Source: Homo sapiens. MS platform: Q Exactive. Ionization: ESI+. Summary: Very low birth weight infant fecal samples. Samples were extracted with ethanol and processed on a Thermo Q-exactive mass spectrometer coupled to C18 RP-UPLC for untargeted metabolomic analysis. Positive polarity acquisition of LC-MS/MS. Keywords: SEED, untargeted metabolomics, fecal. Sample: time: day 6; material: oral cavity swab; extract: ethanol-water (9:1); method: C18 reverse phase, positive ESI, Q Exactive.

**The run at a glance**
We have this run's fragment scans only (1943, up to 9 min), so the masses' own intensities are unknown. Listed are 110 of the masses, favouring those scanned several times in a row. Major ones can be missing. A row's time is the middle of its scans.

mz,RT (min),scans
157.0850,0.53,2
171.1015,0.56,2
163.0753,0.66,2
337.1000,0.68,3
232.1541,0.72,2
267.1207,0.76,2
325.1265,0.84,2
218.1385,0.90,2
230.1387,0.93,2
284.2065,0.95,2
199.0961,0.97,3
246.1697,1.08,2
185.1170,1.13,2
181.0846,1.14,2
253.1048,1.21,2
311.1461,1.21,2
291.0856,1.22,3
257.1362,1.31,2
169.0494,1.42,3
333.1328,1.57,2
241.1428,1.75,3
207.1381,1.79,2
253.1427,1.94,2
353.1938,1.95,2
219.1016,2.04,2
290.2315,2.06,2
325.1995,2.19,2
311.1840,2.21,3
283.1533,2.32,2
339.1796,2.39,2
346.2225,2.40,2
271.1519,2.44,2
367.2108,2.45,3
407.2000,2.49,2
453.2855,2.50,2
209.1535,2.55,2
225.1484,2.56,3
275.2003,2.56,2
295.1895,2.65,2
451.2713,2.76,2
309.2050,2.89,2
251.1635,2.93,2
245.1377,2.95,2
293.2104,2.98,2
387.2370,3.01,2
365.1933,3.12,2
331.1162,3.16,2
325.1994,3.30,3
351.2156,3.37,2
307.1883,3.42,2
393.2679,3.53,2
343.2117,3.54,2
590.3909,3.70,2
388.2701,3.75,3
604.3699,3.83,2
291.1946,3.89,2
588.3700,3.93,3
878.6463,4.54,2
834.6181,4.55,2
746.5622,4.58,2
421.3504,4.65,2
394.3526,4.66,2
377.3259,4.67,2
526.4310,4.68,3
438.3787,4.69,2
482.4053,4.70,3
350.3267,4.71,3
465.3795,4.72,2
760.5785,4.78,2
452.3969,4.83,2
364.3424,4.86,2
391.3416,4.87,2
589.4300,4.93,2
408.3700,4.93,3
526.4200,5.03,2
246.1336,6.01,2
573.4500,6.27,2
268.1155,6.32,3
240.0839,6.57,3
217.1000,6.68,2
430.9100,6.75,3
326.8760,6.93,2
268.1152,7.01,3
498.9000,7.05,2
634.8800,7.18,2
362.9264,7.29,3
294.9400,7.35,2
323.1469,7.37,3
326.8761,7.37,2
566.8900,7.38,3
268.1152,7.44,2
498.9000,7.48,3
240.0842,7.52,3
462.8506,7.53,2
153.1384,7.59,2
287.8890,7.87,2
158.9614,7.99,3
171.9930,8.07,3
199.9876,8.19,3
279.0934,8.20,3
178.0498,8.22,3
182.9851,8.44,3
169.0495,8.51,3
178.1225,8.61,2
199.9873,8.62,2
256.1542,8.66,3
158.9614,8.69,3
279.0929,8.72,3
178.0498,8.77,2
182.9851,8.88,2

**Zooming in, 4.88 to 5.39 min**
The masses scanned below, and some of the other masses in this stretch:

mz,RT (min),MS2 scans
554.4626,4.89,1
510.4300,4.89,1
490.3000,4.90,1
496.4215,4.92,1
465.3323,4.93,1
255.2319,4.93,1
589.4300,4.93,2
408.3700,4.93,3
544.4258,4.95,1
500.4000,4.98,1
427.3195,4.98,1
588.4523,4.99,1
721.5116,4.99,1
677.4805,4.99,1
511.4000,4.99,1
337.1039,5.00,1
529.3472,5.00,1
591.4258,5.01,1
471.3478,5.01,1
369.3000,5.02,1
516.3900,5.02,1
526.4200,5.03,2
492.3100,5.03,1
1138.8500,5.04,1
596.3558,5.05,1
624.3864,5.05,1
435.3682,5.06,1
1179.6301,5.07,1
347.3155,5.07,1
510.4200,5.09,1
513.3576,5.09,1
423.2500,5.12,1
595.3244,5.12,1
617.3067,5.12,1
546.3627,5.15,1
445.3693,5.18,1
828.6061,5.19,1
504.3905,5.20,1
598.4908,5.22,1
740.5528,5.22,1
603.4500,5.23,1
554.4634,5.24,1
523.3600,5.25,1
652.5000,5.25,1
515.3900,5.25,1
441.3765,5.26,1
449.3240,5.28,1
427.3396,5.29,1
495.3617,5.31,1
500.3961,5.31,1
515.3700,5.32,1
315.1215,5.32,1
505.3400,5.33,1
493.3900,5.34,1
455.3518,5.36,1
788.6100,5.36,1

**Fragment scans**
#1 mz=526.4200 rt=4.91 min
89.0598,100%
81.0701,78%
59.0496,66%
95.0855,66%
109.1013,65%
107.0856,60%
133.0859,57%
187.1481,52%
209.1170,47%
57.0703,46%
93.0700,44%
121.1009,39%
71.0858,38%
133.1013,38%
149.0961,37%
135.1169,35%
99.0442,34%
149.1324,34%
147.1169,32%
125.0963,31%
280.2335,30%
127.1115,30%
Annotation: Low-mass fragments fit 149.1324 C11H17+, 147.1169 C11H15+, 135.1169 C10H15+, 133.1013 C10H13+, 109.1013 C8H13+, 107.0856 C8H11+, 95.0855 C7H11+, 93.0700 C7H9+, 89.0598 C4H9O2+, 81.0701 C6H9+, 71.0858 C5H11+, 59.0496 C3H7O+, 57.0703 C4H9+. Often a marker: 89.0598 (polyethylene glycol unit); isomers are possible. No confident formula. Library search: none.

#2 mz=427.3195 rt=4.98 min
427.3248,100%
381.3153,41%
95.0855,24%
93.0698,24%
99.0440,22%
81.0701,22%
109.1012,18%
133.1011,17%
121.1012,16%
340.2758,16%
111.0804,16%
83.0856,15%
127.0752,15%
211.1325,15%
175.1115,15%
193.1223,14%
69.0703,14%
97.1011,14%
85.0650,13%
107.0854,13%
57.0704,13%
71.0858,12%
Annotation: Losses from the precursor: CH2O2 to 381.3153. Tentative formulas, best first: C28H43O3+, score 0.90. Assuming C28H43O3+: fragments: 381.3153 C27H41O+, 211.1325 C12H19O3+, 193.1223 C12H17O2+, 175.1115 C12H15O+, 133.1011 C10H13+, 127.0752 C7H11O2+, 111.0804 C7H11O+, 109.1012 C8H13+, 107.0854 C8H11+, 99.0440 C5H7O2+, 97.1011 C7H13+, 95.0855 C7H11+, 93.0698 C7H9+, 85.0650 C5H9O+, 83.0856 C6H11+, 81.0701 C6H9+, 71.0858 C5H11+, 69.0703 C5H9+, 57.0704 C4H9+. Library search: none. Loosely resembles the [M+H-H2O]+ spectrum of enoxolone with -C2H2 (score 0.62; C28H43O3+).

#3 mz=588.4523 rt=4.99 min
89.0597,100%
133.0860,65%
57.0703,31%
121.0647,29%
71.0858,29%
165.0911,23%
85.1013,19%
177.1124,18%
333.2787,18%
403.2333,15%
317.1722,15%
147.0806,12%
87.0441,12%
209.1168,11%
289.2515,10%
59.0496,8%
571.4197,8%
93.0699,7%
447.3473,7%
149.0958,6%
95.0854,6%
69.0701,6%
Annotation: Low-mass fragments fit 95.0854 C7H11+, 93.0699 C7H9+, 89.0597 C4H9O2+, 87.0441 C4H7O2+, 85.1013 C6H13+, 71.0858 C5H11+, 69.0701 C5H9+, 59.0496 C3H7O+, 57.0703 C4H9+. Often a marker: 89.0597 (polyethylene glycol unit); isomers are possible. No confident formula. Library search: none.

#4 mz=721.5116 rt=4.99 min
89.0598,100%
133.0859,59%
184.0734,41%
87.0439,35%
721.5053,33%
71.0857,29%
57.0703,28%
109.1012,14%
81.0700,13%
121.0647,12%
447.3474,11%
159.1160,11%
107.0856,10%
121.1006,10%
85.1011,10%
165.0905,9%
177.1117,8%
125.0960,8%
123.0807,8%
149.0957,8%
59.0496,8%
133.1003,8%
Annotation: Low-mass fragments fit 109.1012 C8H13+, 107.0856 C8H11+, 89.0598 C4H9O2+, 87.0439 C4H7O2+, 85.1011 C6H13+, 81.0700 C6H9+, 71.0857 C5H11+, 59.0496 C3H7O+, 57.0703 C4H9+. Often a marker: 89.0598 (polyethylene glycol unit); isomers are possible. No confident formula. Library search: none.

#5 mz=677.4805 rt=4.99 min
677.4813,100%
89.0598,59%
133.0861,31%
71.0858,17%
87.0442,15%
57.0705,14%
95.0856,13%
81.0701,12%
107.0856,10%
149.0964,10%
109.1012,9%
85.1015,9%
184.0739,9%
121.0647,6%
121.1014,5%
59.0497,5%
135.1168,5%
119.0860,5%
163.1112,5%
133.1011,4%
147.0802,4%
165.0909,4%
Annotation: Tentative composition C34H70NaO11+. Another ion of the same compound would help confirm this.
Assigned peaks:
57.0705 = C4H9+
59.0497 = C3H7O+
71.0858 = C5H11+
81.0701 = C6H9+
85.1015 = C6H13+
87.0442 = C4H7O2+
89.0598 = C4H9O2+
95.0856 = C7H11+
107.0856 = C8H11+
109.1012 = C8H13+
119.0860 = C9H11+
121.0647 = C8H9O+
133.0861 = C6H13O3+
133.1011 = C10H13+
135.1168 = C10H15+
147.0802 = C10H11O+
149.0964 = C10H13O+
163.1112 = C11H15O+
165.0909 = C10H13O2+
677.4813 = C34H70NaO11+ (precursor)

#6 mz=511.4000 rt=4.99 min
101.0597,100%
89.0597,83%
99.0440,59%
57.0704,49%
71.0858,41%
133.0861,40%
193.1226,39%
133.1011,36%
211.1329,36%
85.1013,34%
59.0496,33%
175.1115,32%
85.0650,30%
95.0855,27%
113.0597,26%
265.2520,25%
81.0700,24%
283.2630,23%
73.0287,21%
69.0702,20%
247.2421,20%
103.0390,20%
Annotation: Tentative formulas, best first: C30H55O6+, score 0.72. Top candidate: [M+H]+ of C30H54O6. Assuming C30H55O6+: fragment formulas: 283.2630 C18H35O2+, 265.2520 C18H33O+, 247.2421 C18H31+, 211.1329 C12H19O3+, 193.1226 C12H17O2+, 175.1115 C12H15O+, 133.1011 C10H13+, 113.0597 C6H9O2+, 103.0390 C4H7O3+, 101.0597 C5H9O2+, 99.0440 C5H7O2+, 95.0855 C7H11+, 85.1013 C6H13+, 85.0650 C5H9O+, 81.0700 C6H9+, 73.0287 C3H5O2+, 71.0858 C5H11+, 69.0702 C5H9+, 59.0496 C3H7O+, 57.0704 C4H9+. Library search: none.

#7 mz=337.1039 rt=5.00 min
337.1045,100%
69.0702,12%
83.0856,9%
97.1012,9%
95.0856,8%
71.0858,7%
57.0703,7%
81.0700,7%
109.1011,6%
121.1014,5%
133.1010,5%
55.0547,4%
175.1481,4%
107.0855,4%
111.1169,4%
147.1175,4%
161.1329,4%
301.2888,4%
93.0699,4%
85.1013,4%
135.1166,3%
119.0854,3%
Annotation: Likely formula C18H18O5 ([M+Na]+, ion C18H18NaO5+).
Assigned peaks:
55.0547 = C4H7+
57.0703 = C4H9+
69.0702 = C5H9+
71.0858 = C5H11+
81.0700 = C6H9+
83.0856 = C6H11+
85.1013 = C6H13+
93.0699 = C7H9+
95.0856 = C7H11+
97.1012 = C7H13+
107.0855 = C8H11+
109.1011 = C8H13+
119.0854 = C9H11+
133.1010 = C10H13+
135.1166 = C10H15+
147.1175 = C11H15+
337.1045 = C18H18NaO5+ (precursor)

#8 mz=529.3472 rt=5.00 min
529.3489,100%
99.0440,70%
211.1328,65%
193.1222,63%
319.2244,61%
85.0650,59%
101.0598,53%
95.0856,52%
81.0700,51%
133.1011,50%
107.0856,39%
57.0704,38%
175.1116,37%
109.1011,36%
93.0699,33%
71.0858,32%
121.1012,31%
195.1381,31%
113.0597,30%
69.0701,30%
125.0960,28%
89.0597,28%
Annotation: Likely formula C30H50O6 ([M+Na]+, ion C30H50NaO6+). A better scan would help confirm this.
Assigned peaks:
57.0704 = C4H9+
69.0701 = C5H9+
71.0858 = C5H11+
81.0700 = C6H9+
85.0650 = C5H9O+
93.0699 = C7H9+
95.0856 = C7H11+
99.0440 = C5H7O2+
101.0598 = C5H9O2+
107.0856 = C8H11+
109.1011 = C8H13+
113.0597 = C6H9O2+
133.1011 = C10H13+
175.1116 = C12H15O+
193.1222 = C12H17O2+
195.1381 = C12H19O2+
211.1328 = C12H19O3+
319.2244 = C18H32NaO3+
529.3489 = C30H50NaO6+ (precursor)

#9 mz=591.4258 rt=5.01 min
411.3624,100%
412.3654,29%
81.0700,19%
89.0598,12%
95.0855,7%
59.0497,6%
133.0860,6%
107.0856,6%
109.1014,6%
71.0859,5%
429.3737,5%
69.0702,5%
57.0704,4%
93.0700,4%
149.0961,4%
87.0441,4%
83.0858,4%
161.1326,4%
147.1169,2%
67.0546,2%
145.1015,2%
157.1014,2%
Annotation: Likely formula C35H58O7 ([M+H]+, ion C35H59O7+).
Assigned peaks:
57.0704 = C4H9+
59.0497 = C3H7O+
69.0702 = C5H9+
71.0859 = C5H11+
81.0700 = C6H9+
87.0441 = C4H7O2+
93.0700 = C7H9+
95.0855 = C7H11+
107.0856 = C8H11+
109.1014 = C8H13+
149.0961 = C10H13O+
411.3624 = C29H47O+
429.3737 = C29H49O2+
Structure candidates for C35H58O7 [M+H]+, most likely first:
CCC(CCC(C)C1CCC2C3C(=O)C=C4CC(OC5OC(CO)C(O)C(O)C5O)CCC4(C)C3CCC12C)C(C)C (0.49)
something else (0.51)

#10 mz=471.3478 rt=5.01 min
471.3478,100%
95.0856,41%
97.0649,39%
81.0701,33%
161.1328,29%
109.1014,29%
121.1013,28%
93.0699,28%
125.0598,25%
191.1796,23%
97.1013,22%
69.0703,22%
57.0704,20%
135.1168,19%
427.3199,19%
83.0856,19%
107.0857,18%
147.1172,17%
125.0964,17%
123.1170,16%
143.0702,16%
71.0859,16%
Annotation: The ion is C30H47O4+. Likely class: Prenol lipids. A better scan would help confirm this.
Assigned peaks:
57.0704 = C4H9+
69.0703 = C5H9+
71.0859 = C5H11+
81.0701 = C6H9+
83.0856 = C6H11+
93.0699 = C7H9+
95.0856 = C7H11+
97.0649 = C6H9O+
97.1013 = C7H13+
107.0857 = C8H11+
109.1014 = C8H13+
123.1170 = C9H15+
125.0598 = C7H9O2+
135.1168 = C10H15+
143.0702 = C7H11O3+
147.1172 = C11H15+
161.1328 = C12H17+
191.1796 = C14H23+
427.3199 = C28H43O3+ loss of C2H4O
471.3478 = C30H47O4+ (precursor)

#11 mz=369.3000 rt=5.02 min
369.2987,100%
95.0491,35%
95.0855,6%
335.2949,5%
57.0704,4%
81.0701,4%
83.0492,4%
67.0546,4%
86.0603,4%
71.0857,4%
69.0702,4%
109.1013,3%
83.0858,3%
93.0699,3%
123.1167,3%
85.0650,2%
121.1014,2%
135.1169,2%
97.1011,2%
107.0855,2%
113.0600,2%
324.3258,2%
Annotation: Tentative composition C22H41O4+.
Assigned peaks:
57.0704 = C4H9+
67.0546 = C5H7+
69.0702 = C5H9+
71.0857 = C5H11+
81.0701 = C6H9+
83.0492 = C5H7O+
83.0858 = C6H11+
85.0650 = C5H9O+
93.0699 = C7H9+
95.0491 = C6H7O+
95.0855 = C7H11+
97.1011 = C7H13+
107.0855 = C8H11+
109.1013 = C8H13+
113.0600 = C6H9O2+
123.1167 = C9H15+
135.1169 = C10H15+
369.2987 = C22H41O4+ (precursor)

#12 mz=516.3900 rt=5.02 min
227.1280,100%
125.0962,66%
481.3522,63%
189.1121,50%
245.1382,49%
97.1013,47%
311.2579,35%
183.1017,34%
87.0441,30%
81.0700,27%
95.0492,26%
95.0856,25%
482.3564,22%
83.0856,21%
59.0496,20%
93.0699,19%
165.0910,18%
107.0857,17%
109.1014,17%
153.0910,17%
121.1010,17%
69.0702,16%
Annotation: Tentative composition C28H54NO7+.
Assigned peaks:
59.0496 = C3H7O+
69.0702 = C5H9+
81.0700 = C6H9+
83.0856 = C6H11+
87.0441 = C4H7O2+
93.0699 = C7H9+
95.0492 = C6H7O+
95.0856 = C7H11+
97.1013 = C7H13+
107.0857 = C8H11+
109.1014 = C8H13+
153.0910 = C9H13O2+
165.0910 = C10H13O2+
183.1017 = C10H15O3+
189.1121 = C9H17O4+
227.1280 = C12H19O4+
245.1382 = C12H21O5+
311.2579 = C19H35O3+
481.3522 = C28H49O6+ loss of H2O + NH3

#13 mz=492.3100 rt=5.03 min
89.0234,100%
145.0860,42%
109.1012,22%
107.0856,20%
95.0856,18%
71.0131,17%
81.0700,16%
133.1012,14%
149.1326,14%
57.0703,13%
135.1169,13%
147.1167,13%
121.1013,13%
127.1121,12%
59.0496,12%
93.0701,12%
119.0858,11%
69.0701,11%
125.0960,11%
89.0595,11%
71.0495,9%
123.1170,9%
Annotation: Low-mass fragments fit 149.1326 C11H17+, 147.1167 C11H15+, 135.1169 C10H15+, 133.1012 C10H13+, 127.1121 C8H15O+, 123.1170 C9H15+, 119.0858 C9H11+, 109.1012 C8H13+, 107.0856 C8H11+, 95.0856 C7H11+, 93.0701 C7H9+, 89.0595 C4H9O2+, 89.0234 C3H5O3+, 81.0700 C6H9+, 71.0495 C4H7O+, 71.0131 C3H3O2+, 69.0701 C5H9+, 59.0496 C3H7O+, 57.0703 C4H9+. Tentative formulas, best first: C31H42NO4+, score 0.48; C24H47NO7P+, score 0.10. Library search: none.

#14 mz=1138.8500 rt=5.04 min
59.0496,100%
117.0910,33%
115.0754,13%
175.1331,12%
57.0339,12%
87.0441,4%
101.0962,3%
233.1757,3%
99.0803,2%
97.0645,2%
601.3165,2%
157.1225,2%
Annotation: Low-mass fragments fit 59.0496 C3H7O+, 57.0339 C3H5O+. No confident formula. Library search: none.

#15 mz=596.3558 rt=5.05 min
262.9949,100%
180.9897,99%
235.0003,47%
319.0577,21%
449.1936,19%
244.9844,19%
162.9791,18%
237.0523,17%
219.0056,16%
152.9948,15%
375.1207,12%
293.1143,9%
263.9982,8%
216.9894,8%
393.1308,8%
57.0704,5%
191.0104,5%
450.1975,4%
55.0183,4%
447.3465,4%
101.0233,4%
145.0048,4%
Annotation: Tentative composition C28H55NO10P+.
Assigned peaks:
55.0183 = C3H3O+
57.0704 = C4H9+
152.9948 = C3H6O5P+
162.9791 = C4H4O5P+
180.9897 = C4H6O6P+
191.0104 = C6H8O5P+
216.9894 = C7H6O6P+
219.0056 = C7H8O6P+
235.0003 = C7H8O7P+
237.0523 = C8H14O6P+
244.9844 = C8H6O7P+
262.9949 = C8H8O8P+
293.1143 = C12H22O6P+
319.0577 = C12H16O8P+

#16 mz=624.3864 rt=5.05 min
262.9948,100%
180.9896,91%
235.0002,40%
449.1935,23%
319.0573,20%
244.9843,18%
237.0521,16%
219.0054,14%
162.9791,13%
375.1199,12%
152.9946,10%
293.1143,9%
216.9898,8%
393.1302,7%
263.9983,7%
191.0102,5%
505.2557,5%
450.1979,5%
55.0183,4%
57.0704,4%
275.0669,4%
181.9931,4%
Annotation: Tentative composition C30H59NO10P+.
Assigned peaks:
55.0183 = C3H3O+
57.0704 = C4H9+
152.9946 = C3H6O5P+
162.9791 = C4H4O5P+
180.9896 = C4H6O6P+
191.0102 = C6H8O5P+
216.9898 = C7H6O6P+
219.0054 = C7H8O6P+
235.0002 = C7H8O7P+
237.0521 = C8H14O6P+
244.9843 = C8H6O7P+
262.9948 = C8H8O8P+
293.1143 = C12H22O6P+
319.0573 = C12H16O8P+

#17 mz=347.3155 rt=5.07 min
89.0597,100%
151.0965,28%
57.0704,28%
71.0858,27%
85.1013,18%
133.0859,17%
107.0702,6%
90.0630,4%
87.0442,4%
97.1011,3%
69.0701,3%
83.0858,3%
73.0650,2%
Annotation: [M+H]+ of C20H42O4; probably 2-[2-(2-tetradecoxyethoxy)ethoxy]ethanol, CCCCCCCCCCCCCCOCCOCCOCCO or a near isomer.
Assigned peaks:
57.0704 = C4H9+
71.0858 = C5H11+
85.1013 = C6H13+
107.0702 = C4H11O3+
151.0965 = C6H15O4+

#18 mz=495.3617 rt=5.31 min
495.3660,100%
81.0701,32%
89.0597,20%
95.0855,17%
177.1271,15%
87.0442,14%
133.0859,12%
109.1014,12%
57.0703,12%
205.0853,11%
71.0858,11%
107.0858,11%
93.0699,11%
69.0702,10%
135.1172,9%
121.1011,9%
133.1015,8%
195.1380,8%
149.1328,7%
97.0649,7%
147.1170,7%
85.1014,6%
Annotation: Tentative composition C27H52NaO6+.
Assigned peaks:
57.0703 = C4H9+
69.0702 = C5H9+
71.0858 = C5H11+
81.0701 = C6H9+
85.1014 = C6H13+
87.0442 = C4H7O2+
93.0699 = C7H9+
95.0855 = C7H11+
97.0649 = C6H9O+
107.0858 = C8H11+
109.1014 = C8H13+
133.1015 = C10H13+
135.1172 = C10H15+
147.1170 = C11H15+
149.1328 = C11H17+
177.1271 = C12H17O+
195.1380 = C12H19O2+
495.3660 = C27H52NaO6+ (precursor)

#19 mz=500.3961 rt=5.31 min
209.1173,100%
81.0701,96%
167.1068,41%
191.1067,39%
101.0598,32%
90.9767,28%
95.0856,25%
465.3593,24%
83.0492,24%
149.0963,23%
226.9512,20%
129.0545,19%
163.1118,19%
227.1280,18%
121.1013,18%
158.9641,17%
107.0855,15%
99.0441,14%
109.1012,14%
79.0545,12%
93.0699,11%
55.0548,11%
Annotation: Likely formula C28H50O6 ([M+NH4]+, ion C28H54NO6+). A better scan would help confirm this.
Assigned peaks:
55.0548 = C4H7+
79.0545 = C6H7+
81.0701 = C6H9+
83.0492 = C5H7O+
93.0699 = C7H9+
95.0856 = C7H11+
99.0441 = C5H7O2+
101.0598 = C5H9O2+
107.0855 = C8H11+
109.1012 = C8H13+
129.0545 = C6H9O3+
149.0963 = C10H13O+
163.1118 = C11H15O+
167.1068 = C10H15O2+
191.1067 = C12H15O2+
209.1173 = C12H17O3+
227.1280 = C12H19O4+
465.3593 = C28H49O5+ loss of H2O + NH3

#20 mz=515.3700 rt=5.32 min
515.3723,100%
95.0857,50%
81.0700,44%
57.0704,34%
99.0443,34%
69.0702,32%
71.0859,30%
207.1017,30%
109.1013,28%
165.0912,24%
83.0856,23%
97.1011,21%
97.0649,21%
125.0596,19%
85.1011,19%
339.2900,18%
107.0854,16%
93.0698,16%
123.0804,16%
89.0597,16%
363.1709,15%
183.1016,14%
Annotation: Tentative composition C30H52NaO5+. This spectrum alone may not be enough to confirm it.
Assigned peaks:
57.0704 = C4H9+
69.0702 = C5H9+
71.0859 = C5H11+
81.0700 = C6H9+
83.0856 = C6H11+
85.1011 = C6H13+
93.0698 = C7H9+
95.0857 = C7H11+
97.0649 = C6H9O+
97.1011 = C7H13+
99.0443 = C5H7O2+
107.0854 = C8H11+
109.1013 = C8H13+
125.0596 = C7H9O2+
165.0912 = C10H13O2+
183.1016 = C10H15O3+
207.1017 = C12H15O3+
339.2900 = C21H39O3+
515.3723 = C30H52NaO5+ (precursor)

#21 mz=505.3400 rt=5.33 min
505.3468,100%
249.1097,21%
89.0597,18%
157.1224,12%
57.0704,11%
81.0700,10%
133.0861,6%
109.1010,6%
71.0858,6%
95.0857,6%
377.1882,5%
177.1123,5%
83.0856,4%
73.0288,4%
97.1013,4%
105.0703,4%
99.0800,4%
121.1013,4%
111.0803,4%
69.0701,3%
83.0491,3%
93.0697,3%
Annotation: Low-mass fragments fit 109.1010 C8H13+, 105.0703 C8H9+, 97.1013 C7H13+, 95.0857 C7H11+, 93.0697 C7H9+, 89.0597 C4H9O2+, 83.0856 C6H11+, 81.0700 C6H9+, 73.0288 C3H5O2+, 71.0858 C5H11+, 69.0701 C5H9+, 57.0704 C4H9+. Often a marker: 89.0597 (polyethylene glycol unit); isomers are possible. No confident formula. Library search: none.

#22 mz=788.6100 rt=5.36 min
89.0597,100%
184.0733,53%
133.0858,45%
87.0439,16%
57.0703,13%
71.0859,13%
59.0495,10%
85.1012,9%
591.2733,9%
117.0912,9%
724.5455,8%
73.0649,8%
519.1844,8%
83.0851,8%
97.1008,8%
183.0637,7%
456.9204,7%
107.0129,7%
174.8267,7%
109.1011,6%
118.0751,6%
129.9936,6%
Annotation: Low-mass fragments fit 109.1011 C8H13+, 97.1008 C7H13+, 89.0597 C4H9O2+, 87.0439 C4H7O2+, 85.1012 C6H13+, 83.0851 C6H11+, 71.0859 C5H11+, 59.0495 C3H7O+, 57.0703 C4H9+. Often a marker: 89.0597 (polyethylene glycol unit); isomers are possible. No confident formula. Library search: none.

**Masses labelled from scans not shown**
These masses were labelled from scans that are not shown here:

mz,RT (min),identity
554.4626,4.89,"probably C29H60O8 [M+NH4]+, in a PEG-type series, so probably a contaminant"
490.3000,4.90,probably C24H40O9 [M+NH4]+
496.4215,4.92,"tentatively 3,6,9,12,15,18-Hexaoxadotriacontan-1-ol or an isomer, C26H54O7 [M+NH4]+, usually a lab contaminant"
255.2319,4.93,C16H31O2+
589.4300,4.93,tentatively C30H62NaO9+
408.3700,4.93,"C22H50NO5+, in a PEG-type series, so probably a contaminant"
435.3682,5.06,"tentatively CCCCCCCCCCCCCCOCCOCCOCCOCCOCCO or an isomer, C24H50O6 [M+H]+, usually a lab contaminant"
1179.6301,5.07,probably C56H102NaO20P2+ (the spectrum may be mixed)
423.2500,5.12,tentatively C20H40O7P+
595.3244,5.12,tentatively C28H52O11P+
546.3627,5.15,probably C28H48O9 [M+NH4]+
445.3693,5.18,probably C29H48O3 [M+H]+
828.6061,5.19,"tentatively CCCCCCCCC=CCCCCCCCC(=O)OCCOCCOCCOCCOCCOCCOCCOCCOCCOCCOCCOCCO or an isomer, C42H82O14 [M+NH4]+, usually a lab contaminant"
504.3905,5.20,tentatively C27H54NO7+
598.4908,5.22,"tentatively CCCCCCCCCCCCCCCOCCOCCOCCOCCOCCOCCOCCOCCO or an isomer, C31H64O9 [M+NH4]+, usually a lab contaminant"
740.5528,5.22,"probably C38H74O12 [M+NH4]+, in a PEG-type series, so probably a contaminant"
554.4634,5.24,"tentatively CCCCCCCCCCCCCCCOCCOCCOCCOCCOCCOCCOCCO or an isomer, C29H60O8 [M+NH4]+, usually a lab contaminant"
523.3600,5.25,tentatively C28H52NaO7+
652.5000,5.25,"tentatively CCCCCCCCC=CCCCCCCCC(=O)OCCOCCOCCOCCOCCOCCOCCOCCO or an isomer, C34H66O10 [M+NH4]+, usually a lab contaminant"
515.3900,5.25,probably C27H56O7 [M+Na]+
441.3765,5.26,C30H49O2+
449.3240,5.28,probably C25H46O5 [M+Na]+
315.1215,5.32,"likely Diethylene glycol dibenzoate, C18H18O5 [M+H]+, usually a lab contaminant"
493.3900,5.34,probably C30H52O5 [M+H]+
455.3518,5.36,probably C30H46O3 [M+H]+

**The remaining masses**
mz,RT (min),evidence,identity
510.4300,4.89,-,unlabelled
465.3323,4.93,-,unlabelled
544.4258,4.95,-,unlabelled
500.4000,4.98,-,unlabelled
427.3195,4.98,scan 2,unlabelled
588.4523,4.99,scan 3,unlabelled
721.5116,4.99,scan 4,unlabelled
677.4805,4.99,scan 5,tentatively C34H70NaO11+
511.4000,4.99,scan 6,unlabelled
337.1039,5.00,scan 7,probably C18H18O5 [M+Na]+
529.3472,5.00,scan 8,probably C30H50O6 [M+Na]+
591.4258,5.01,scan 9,probably C35H58O7 [M+H]+
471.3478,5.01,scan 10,probably C30H47O4+
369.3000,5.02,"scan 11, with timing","tentatively C22H41O4+, though it may just be [M+Na]+ of the molecule that gives 347.3155 (likely 2-[2-(2-tetradecoxyethoxy)ethoxy]ethanol or an isomer), usually a lab contaminant"
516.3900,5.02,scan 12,tentatively C28H54NO7+
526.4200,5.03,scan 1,unlabelled
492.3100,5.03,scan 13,unlabelled
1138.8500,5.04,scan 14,unlabelled
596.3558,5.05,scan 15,tentatively C28H55NO10P+
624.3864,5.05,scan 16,tentatively C30H59NO10P+
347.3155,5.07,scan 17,"likely 2-[2-(2-tetradecoxyethoxy)ethoxy]ethanol or an isomer, C20H42O4 [M+H]+, usually a lab contaminant"
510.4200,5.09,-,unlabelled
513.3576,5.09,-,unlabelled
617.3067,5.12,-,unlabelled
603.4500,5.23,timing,"probably [M+Na]+ of the molecule that gives 598.4908 (tentatively CCCCCCCCCCCCCCCOCCOCCOCCOCCOCCOCCOCCOCCO or an isomer), usually a lab contaminant"
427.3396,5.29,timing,probably [M+H]+ of the molecule that gives 449.3240 (C25H46O5)
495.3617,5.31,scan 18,tentatively C27H52NaO6+
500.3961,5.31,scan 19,probably C28H50O6 [M+NH4]+
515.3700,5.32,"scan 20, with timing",probably [M+Na]+ of the molecule that gives 493.3900 (C30H52O5)
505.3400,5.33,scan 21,unlabelled
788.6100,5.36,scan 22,unlabelled

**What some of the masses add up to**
- At 5.22 min, 2 masses probably come from one molecule, tentatively CCCCCCCCCCCCCCCOCCOCCOCCOCCOCCOCCOCCOCCO or an isomer (C31H64O9), usually a lab contaminant: 598.4908 [M+NH4]+ and 603.4500 [M+Na]+.
- At 5.28 min, 2 masses probably come from one molecule, C25H46O5: 449.3240 [M+Na]+ and 427.3396 [M+H]+.
- At 5.34 min, 2 masses probably come from one molecule, C30H52O5: 493.3900 [M+H]+ and 515.3700 [M+Na]+.